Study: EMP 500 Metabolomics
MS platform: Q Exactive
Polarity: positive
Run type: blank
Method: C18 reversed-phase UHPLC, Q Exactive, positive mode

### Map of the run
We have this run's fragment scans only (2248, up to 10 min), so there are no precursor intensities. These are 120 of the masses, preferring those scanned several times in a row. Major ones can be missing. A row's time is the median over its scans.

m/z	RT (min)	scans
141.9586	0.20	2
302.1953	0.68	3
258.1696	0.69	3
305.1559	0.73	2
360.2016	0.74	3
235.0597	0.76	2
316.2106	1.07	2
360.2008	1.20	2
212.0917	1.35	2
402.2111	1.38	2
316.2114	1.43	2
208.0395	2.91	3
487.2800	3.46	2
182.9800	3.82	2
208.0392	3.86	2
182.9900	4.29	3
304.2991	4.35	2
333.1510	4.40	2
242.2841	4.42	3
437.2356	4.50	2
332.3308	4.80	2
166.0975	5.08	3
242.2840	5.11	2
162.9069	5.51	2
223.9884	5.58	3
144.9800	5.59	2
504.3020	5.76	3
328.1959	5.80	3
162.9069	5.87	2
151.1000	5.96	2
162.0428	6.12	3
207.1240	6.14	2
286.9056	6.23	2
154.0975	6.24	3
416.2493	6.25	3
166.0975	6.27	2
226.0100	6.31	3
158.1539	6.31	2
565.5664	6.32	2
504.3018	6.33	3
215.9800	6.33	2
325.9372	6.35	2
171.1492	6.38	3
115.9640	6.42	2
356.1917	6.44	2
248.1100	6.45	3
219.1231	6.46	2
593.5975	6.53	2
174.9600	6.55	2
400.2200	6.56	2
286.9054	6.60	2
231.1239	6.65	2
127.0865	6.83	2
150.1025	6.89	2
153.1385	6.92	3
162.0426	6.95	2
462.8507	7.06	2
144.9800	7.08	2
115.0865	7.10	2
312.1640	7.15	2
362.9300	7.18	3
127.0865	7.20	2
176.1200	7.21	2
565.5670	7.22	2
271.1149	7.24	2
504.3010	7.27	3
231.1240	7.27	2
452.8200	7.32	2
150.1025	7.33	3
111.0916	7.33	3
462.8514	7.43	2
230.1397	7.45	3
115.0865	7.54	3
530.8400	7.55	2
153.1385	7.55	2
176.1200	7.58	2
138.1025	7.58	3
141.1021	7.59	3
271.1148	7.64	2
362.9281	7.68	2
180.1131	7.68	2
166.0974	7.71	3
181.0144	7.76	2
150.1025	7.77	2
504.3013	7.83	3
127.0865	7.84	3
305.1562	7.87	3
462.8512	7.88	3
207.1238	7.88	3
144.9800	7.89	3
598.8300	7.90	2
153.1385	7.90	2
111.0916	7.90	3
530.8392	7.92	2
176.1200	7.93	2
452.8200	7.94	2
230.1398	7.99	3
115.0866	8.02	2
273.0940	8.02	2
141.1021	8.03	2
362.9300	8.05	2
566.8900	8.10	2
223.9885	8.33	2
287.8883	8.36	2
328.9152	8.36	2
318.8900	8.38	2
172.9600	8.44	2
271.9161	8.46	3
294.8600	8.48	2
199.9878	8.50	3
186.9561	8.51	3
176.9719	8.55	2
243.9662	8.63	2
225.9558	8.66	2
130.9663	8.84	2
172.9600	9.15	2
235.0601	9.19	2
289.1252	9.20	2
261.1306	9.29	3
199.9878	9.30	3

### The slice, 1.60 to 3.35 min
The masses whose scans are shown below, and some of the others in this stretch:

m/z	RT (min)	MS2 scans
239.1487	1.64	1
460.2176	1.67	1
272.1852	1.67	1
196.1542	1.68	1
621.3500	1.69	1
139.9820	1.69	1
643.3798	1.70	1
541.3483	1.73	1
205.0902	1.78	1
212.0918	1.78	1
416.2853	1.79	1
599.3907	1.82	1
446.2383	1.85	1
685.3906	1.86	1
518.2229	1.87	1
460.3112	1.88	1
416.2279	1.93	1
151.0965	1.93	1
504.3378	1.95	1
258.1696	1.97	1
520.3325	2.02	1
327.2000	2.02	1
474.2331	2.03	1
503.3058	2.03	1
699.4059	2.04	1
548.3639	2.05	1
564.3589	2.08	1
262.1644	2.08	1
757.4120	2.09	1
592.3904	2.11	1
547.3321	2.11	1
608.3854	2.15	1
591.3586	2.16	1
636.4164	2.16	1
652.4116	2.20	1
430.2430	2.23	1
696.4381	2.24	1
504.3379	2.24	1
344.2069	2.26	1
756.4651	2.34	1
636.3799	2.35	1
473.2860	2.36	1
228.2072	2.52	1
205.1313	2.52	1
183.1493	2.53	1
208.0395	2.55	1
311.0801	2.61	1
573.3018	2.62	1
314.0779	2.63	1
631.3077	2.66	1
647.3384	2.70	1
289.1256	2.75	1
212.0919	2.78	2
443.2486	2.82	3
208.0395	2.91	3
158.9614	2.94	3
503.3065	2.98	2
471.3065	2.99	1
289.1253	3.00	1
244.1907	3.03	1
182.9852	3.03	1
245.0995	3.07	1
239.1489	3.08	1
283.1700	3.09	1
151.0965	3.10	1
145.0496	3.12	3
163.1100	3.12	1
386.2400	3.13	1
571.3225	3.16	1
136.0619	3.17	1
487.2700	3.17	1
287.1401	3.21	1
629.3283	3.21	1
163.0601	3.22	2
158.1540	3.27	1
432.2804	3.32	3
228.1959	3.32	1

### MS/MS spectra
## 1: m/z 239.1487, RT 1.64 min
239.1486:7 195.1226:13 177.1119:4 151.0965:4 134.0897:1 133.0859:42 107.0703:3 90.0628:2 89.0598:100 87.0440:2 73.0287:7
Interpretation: Peaks explained: 195.1226 C8H19O5+, 89.0598 C4H9O2+, 73.0287 C3H5O2+. The ion is C10H23O6+. Possibly formed in the source.

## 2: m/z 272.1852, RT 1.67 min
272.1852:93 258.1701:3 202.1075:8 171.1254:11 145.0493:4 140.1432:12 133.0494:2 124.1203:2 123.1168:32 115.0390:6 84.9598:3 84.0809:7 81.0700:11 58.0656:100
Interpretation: Fragment formulas: 123.1168 C9H15+, 58.0656 C3H8N+. Likely formula C14H25NO4 ([M+H]+, ion C14H26NO4+).
Chance of each structure for C14H25NO4 [M+H]+: COC(=O)CCC(=O)OC1CC(C)(C)NC(C)(C)C1, p=0.25; CC1(C)CC(OC(=O)CCCC(=O)O)CC(C)(C)N1, p=0.23; CC(CC(=O)OC1CC(C)(C)NC(C)(C)C1)C(=O)O, p=0.04; not listed, p=0.48

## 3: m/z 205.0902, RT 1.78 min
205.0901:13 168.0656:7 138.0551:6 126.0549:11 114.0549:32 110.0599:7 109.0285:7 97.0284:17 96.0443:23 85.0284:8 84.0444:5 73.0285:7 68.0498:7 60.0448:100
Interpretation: Likely formula C8H15NO6 ([M+H-H2O]+, ion C8H14NO5+). Likely class: Organooxygen compounds. The selected precursor is its M+1 isotope peak.

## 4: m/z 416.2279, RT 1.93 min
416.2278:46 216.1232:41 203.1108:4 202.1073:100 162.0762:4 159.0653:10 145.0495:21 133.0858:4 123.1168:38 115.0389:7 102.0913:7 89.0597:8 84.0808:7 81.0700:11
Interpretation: Fragments: 216.1232 C10H18NO4+, 202.1073 C9H16NO4+. Likely formula C20H33NO8 ([M+H]+, ion C20H34NO8+).

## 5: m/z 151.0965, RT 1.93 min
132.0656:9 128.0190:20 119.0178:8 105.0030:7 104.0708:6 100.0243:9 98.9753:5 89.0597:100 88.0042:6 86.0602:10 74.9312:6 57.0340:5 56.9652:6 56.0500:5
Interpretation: Peaks explained: 89.0597 C4H9O2+, 57.0340 C3H5O+. Likely formula C6H14O4 ([M+H]+, ion C6H15O4+).
Chance of each structure for C6H14O4 [M+H]+: Triethylene glycol, OCCOCCOCCO, p=0.54; not listed, p=0.46

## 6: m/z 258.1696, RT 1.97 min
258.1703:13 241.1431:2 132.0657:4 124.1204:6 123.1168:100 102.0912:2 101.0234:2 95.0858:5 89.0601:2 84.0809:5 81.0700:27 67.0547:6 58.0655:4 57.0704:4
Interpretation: Peaks explained: 123.1168 C9H15+, 81.0700 C6H9+. The ion is C13H24NO4+.

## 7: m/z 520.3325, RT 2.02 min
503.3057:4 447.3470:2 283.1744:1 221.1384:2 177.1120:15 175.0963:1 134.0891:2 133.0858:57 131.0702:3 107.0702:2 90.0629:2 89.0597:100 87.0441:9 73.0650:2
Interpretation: Fragments: 503.3057 C22H47O12+, 221.1384 C10H21O5+, 177.1120 C8H17O4+, 131.0702 C6H11O3+, 89.0597 C4H9O2+, 87.0441 C4H7O2+. Level 2: undecaethylene glycol | C22H46O12 | [M+NH4]+ | OCCOCCOCCOCCOCCOCCOCCOCCOCCOCCOCCO Isomers are not excluded.

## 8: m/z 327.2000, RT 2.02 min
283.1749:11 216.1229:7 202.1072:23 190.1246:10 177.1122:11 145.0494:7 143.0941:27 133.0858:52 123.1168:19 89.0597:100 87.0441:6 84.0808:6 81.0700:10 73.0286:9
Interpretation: Assigned product ions: 283.1749 C12H27O7+, 177.1122 C8H17O4+, 123.1168 C9H15+, 89.0597 C4H9O2+, 81.0700 C6H9+, 73.0286 C3H5O2+. The ion is C14H31O8+. Likely class: Organooxygen compounds. Possibly formed in the source.

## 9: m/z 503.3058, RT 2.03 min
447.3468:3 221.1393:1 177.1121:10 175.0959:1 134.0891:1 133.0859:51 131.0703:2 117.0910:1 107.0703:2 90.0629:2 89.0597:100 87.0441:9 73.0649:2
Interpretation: Fragment formulas: 177.1121 C8H17O4+, 89.0597 C4H9O2+, 87.0441 C4H7O2+. Putatively undecaethylene glycol (C22H46O12, [M+H]+): OCCOCCOCCOCCOCCOCCOCCOCCOCCOCCOCCO

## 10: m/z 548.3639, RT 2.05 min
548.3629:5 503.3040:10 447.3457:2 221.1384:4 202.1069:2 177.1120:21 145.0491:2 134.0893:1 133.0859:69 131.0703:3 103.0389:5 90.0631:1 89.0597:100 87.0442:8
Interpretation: Peaks explained: 503.3040 C22H47O12+, 177.1120 C8H17O4+, 89.0597 C4H9O2+. Likely formula C24H50O12 ([M+NH4]+, ion C24H54NO12+).
Chance of each structure for C24H50O12 [M+NH4]+: CCOCCOCCOCCOCCOCCOCCOCCOCCOCCOCCOCCO (in silico), p=0.13; not listed, p=0.87

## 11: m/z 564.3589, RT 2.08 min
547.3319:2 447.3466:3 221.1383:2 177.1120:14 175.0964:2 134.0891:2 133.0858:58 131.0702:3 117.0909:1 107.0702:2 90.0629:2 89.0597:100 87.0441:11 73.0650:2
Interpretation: Assigned ions: 547.3319 C24H51O13+, 221.1383 C10H21O5+, 177.1120 C8H17O4+, 131.0702 C6H11O3+, 89.0597 C4H9O2+, 87.0441 C4H7O2+. Putatively dodecaethylene glycol (C24H50O13, [M+NH4]+): OCCOCCOCCOCCOCCOCCOCCOCCOCCOCCOCCOCCO

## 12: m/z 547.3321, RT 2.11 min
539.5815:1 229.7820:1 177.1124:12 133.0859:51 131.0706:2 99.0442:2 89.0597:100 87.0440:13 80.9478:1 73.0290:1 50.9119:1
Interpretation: Comes out with scan 11, and the two masses fit one molecule, C24H50O13, as [M+NH4]+ there and [M+H]+ here. [M+H]+ of C24H50O13, probably dodecaethylene glycol, OCCOCCOCCOCCOCCOCCOCCOCCOCCOCCOCCOCCO.
Chance of each structure for C24H50O13 [M+H]+: dodecaethylene glycol, OCCOCCOCCOCCOCCOCCOCCOCCOCCOCCOCCOCCO, p=0.84; not listed, p=0.16

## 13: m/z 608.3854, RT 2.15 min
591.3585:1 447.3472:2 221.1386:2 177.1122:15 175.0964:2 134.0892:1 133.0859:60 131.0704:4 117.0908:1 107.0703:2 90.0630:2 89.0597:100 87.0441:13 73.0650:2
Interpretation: Assigned ions: 221.1386 C10H21O5+, 177.1122 C8H17O4+, 117.0908 C6H13O2+, 89.0597 C4H9O2+, 87.0441 C4H7O2+, 73.0650 C4H9O+. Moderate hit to HO-PEG13-OH, OCCOCCOCCOCCOCCOCCOCCOCCOCCOCCOCCOCCOCCO; C26H54O14 as [M+NH4]+. The formula is firmer than the structure.

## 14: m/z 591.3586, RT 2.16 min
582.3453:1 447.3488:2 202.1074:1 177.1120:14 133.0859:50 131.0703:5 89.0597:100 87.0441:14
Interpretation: Comes out with scan 13, and the two masses fit one molecule, C26H54O14, as [M+NH4]+ there and [M+H]+ here. Fragments: 177.1120 C8H17O4+, 89.0597 C4H9O2+, 87.0441 C4H7O2+. C26H54O14, seen as [M+H]+. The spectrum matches HO-PEG13-OH, C(COCCOCCOCCOCCOCCOCCOCCOCCOCCOCCO)OCCOCCO (MSI level 2).

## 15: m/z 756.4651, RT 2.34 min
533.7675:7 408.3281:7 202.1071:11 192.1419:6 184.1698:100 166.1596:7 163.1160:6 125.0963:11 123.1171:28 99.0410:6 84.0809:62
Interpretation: Fragments with one fitting formula: 166.1596 C11H20N+, 125.0963 C8H13O+, 123.1171 C9H15+, 84.0809 C5H10N+. Possible markers: 84.0809 (lysine or pipecolate immonium).

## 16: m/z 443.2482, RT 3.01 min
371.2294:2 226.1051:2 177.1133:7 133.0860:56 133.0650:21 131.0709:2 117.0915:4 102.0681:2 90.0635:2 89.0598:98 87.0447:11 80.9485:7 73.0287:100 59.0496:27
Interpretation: Assigned ions: 89.0598 C4H9O2+, 73.0287 C3H5O2+, 59.0496 C3H7O+. Likely formula C19H38O11 ([M+H]+, ion C19H39O11+).
Chance of each structure for C19H38O11 [M+H]+: O=COCCOCCOCCOCCOCCOCCOCCOCCOCCO (in silico), p=0.17; O=C(O)CCOCCOCCOCCOCCOCCOCCOCCOCCO, p=0.05; not listed, p=0.78

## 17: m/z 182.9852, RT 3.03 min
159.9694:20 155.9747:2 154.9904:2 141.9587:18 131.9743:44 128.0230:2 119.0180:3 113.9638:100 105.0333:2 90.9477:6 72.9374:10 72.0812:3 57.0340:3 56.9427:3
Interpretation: Reads as inorganic or metal-containing ion.

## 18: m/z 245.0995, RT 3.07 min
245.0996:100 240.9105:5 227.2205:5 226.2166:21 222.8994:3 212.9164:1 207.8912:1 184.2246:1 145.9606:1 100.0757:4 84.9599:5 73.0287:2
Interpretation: The ion is C9H18NaO6+. Another ion of the same compound would help confirm this.

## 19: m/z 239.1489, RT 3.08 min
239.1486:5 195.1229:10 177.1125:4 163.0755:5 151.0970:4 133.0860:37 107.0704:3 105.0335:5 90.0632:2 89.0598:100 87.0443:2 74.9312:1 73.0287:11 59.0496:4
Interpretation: Fragments: 195.1229 C8H19O5+, 105.0335 C7H5O+, 89.0598 C4H9O2+, 73.0287 C3H5O2+. [M+H]+ of C10H22O6, probably pentaethylene glycol, OCCOCCOCCOCCOCCO.
Chance of each structure for C10H22O6 [M+H]+: pentaethylene glycol, OCCOCCOCCOCCOCCO, p=0.87; not listed, p=0.13

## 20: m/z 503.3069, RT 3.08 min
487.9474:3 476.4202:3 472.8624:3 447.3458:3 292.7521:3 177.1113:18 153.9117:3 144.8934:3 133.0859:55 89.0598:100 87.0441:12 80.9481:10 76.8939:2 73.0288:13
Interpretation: Assigned product ions: 177.1113 C8H17O4+, 89.0598 C4H9O2+, 87.0441 C4H7O2+, 73.0288 C3H5O2+. [M+H]+ of C22H46O12; best candidate, uncertain: undecaethylene glycol, OCCOCCOCCOCCOCCOCCOCCOCCOCCOCCOCCO.
Chance of each structure for C22H46O12 [M+H]+: undecaethylene glycol, OCCOCCOCCOCCOCCOCCOCCOCCOCCOCCOCCO, p=0.57; not listed, p=0.43

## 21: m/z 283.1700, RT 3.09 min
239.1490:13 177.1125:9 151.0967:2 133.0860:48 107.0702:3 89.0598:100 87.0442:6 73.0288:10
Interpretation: Fragments with one fitting formula: 89.0598 C4H9O2+, 87.0442 C4H7O2+, 73.0288 C3H5O2+. Possible markers: 89.0598 (polyethylene glycol unit).

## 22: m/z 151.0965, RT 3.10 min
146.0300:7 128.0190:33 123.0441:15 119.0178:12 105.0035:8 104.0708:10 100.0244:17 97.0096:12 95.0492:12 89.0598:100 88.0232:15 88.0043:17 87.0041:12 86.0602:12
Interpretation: [M+H]+ of C6H14O4; best candidate, uncertain: Triethylene glycol, OCCOCCOCCO. Some main peaks are unassigned, so the spectrum may be mixed.

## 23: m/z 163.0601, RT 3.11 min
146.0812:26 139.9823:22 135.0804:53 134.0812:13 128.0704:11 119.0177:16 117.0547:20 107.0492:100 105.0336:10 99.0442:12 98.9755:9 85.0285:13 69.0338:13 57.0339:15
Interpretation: Fragments: 117.0547 C5H9O3+, 85.0285 C4H5O2+, 69.0338 C4H5O+, 57.0339 C3H5O+. Tentative composition C6H11O5+. Some main peaks are unassigned, so the spectrum may be mixed.

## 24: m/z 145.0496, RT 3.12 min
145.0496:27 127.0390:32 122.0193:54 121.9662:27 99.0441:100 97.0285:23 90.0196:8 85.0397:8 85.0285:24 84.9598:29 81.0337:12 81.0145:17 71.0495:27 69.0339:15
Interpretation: Fragment formulas: 127.0390 C6H7O3+, 99.0441 C5H7O2+. Tentative composition C6H9O4+.

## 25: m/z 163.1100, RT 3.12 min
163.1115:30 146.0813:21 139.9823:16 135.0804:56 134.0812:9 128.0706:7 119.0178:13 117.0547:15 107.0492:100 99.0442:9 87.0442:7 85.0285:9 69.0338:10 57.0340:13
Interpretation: Assigned product ions: 135.0804 C9H11O+, 107.0492 C7H7O+, 69.0338 C4H5O+, 57.0340 C3H5O+. Likely formula C11H14O ([M+H]+, ion C11H15O+).

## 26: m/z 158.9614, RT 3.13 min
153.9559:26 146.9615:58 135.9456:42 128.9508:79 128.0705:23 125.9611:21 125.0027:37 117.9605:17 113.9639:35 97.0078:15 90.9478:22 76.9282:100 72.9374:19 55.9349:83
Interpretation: Reads as salt cluster ion.

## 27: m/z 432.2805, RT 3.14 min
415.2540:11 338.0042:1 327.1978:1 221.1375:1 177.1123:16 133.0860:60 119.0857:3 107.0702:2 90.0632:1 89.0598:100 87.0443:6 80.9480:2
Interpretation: Assigned product ions: 415.2540 C18H39O10+, 177.1123 C8H17O4+, 89.0598 C4H9O2+, 87.0443 C4H7O2+. [M+NH4]+ of C18H38O10, probably Nonaethylene glycol, OCCOCCOCCOCCOCCOCCOCCOCCOCCO.
Chance of each structure for C18H38O10 [M+NH4]+: Nonaethylene glycol, OCCOCCOCCOCCOCCOCCOCCOCCOCCO, p=0.88; not listed, p=0.12

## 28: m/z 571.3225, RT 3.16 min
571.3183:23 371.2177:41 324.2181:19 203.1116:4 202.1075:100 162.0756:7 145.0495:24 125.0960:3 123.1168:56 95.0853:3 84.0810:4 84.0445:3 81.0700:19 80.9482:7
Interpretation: Fragments with one fitting formula: 123.1168 C9H15+, 81.0700 C6H9+.

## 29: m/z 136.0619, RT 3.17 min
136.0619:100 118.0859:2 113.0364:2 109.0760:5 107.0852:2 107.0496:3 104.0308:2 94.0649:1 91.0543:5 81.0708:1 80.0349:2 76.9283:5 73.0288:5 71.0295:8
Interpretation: The ion is C5H6N5+. This scan alone may not settle the call.

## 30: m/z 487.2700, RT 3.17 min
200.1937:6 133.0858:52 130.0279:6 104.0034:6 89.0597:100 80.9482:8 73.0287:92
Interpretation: Fragments with one fitting formula: 89.0597 C4H9O2+, 73.0287 C3H5O2+. Possible markers: 89.0597 (polyethylene glycol unit).

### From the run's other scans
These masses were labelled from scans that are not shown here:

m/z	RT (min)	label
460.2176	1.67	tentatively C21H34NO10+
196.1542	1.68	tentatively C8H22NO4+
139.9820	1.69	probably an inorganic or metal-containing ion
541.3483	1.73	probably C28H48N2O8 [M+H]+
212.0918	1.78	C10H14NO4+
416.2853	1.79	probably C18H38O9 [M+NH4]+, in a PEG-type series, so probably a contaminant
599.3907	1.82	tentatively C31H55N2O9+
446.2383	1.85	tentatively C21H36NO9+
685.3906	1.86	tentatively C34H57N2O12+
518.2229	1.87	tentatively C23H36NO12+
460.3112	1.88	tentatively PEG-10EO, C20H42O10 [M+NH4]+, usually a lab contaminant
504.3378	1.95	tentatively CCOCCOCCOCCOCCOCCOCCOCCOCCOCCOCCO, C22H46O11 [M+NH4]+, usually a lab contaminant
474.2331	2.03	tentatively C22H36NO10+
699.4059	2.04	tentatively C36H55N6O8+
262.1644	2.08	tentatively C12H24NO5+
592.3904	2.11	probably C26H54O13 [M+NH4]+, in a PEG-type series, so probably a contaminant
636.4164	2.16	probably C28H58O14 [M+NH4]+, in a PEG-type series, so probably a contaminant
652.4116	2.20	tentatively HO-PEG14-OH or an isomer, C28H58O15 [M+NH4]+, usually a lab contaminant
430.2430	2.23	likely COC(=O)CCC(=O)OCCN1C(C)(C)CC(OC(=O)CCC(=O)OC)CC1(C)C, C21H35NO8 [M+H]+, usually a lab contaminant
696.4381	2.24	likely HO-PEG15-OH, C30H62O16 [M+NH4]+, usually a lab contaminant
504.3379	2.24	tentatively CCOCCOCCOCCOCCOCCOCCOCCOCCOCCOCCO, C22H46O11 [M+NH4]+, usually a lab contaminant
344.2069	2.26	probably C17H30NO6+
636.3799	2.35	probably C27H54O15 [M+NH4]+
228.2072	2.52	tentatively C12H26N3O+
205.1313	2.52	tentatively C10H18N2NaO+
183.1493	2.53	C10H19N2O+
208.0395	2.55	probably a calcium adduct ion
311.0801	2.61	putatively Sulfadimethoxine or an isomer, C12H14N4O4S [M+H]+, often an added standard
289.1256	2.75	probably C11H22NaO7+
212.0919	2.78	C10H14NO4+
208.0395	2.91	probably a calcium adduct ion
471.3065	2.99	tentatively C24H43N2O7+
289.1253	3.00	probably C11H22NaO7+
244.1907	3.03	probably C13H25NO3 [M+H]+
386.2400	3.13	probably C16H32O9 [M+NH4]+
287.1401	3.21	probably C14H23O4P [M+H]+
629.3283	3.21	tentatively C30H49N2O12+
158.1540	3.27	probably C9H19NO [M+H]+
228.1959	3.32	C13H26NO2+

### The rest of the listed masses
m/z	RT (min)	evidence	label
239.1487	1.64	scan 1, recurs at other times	C10H23O6+ (perhaps background, or a peak's tail)
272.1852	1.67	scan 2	probably C14H25NO4 [M+H]+
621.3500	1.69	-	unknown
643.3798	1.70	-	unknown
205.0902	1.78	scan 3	perhaps an isotope peak of C8H14NO5+
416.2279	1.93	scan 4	probably C20H33NO8 [M+H]+
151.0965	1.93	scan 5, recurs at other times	probably C6H14O4 [M+H]+ (perhaps background, or a peak's tail)
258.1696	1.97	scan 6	C13H24NO4+
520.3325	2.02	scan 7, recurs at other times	putatively undecaethylene glycol, C22H46O12 [M+NH4]+, usually a lab contaminant (perhaps background, or a peak's tail)
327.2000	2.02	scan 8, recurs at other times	C14H31O8+ (perhaps background, or a peak's tail)
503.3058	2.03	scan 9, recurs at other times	putatively undecaethylene glycol, C22H46O12 [M+H]+, usually a lab contaminant (perhaps background, or a peak's tail)
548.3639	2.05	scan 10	probably C24H50O12 [M+NH4]+, in a PEG-type series, so probably a contaminant
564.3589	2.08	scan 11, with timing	probably [M+NH4]+ of the molecule that gives 547.3321 (likely dodecaethylene glycol), usually a lab contaminant
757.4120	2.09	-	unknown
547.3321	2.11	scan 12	likely dodecaethylene glycol, C24H50O13 [M+H]+, usually a lab contaminant
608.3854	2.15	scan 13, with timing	probably [M+NH4]+ of the molecule that gives 591.3586 (putatively HO-PEG13-OH), usually a lab contaminant
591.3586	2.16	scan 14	putatively HO-PEG13-OH, C26H54O14 [M+H]+, usually a lab contaminant
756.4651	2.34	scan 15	unknown
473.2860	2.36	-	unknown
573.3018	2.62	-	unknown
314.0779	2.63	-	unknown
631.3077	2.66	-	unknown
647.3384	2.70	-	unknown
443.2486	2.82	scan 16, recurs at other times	probably C19H38O11 [M+H]+ (perhaps background, or a peak's tail)
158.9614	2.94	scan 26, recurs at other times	probably a salt cluster ion (perhaps background, or a peak's tail)
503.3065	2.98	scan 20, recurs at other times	tentatively undecaethylene glycol, C22H46O12 [M+H]+, usually a lab contaminant (perhaps background, or a peak's tail)
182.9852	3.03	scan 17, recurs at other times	probably an inorganic or metal-containing ion (perhaps background, or a peak's tail)
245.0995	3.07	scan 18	probably C9H18NaO6+
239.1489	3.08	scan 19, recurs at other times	likely pentaethylene glycol, C10H22O6 [M+H]+, usually a lab contaminant (perhaps background, or a peak's tail)
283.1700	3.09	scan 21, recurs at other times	unknown (perhaps background, or a peak's tail)
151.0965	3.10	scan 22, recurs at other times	tentatively Triethylene glycol, C6H14O4 [M+H]+ (the spectrum may be mixed), usually a lab contaminant (perhaps background, or a peak's tail)
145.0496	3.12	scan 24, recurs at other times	tentatively C6H9O4+ (perhaps background, or a peak's tail)
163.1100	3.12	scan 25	probably C11H14O [M+H]+
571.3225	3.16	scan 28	unknown
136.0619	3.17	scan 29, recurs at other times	probably C5H6N5+ (perhaps background, or a peak's tail)
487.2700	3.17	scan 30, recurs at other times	unknown (perhaps background, or a peak's tail)
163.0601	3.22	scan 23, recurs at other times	tentatively C6H11O5+ (the spectrum may be mixed) (perhaps background, or a peak's tail)
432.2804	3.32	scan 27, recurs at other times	likely Nonaethylene glycol, C18H38O10 [M+NH4]+, usually a lab contaminant (perhaps background, or a peak's tail)

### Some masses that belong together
- At 2.11 min, 2 masses probably come from one molecule, likely dodecaethylene glycol (C24H50O13), usually a lab contaminant: 547.3321 [M+H]+ and 564.3589 [M+NH4]+.
- At 2.16 min, 2 masses probably come from one molecule, putatively HO-PEG13-OH (C26H54O14), usually a lab contaminant: 591.3586 [M+H]+ and 608.3854 [M+NH4]+.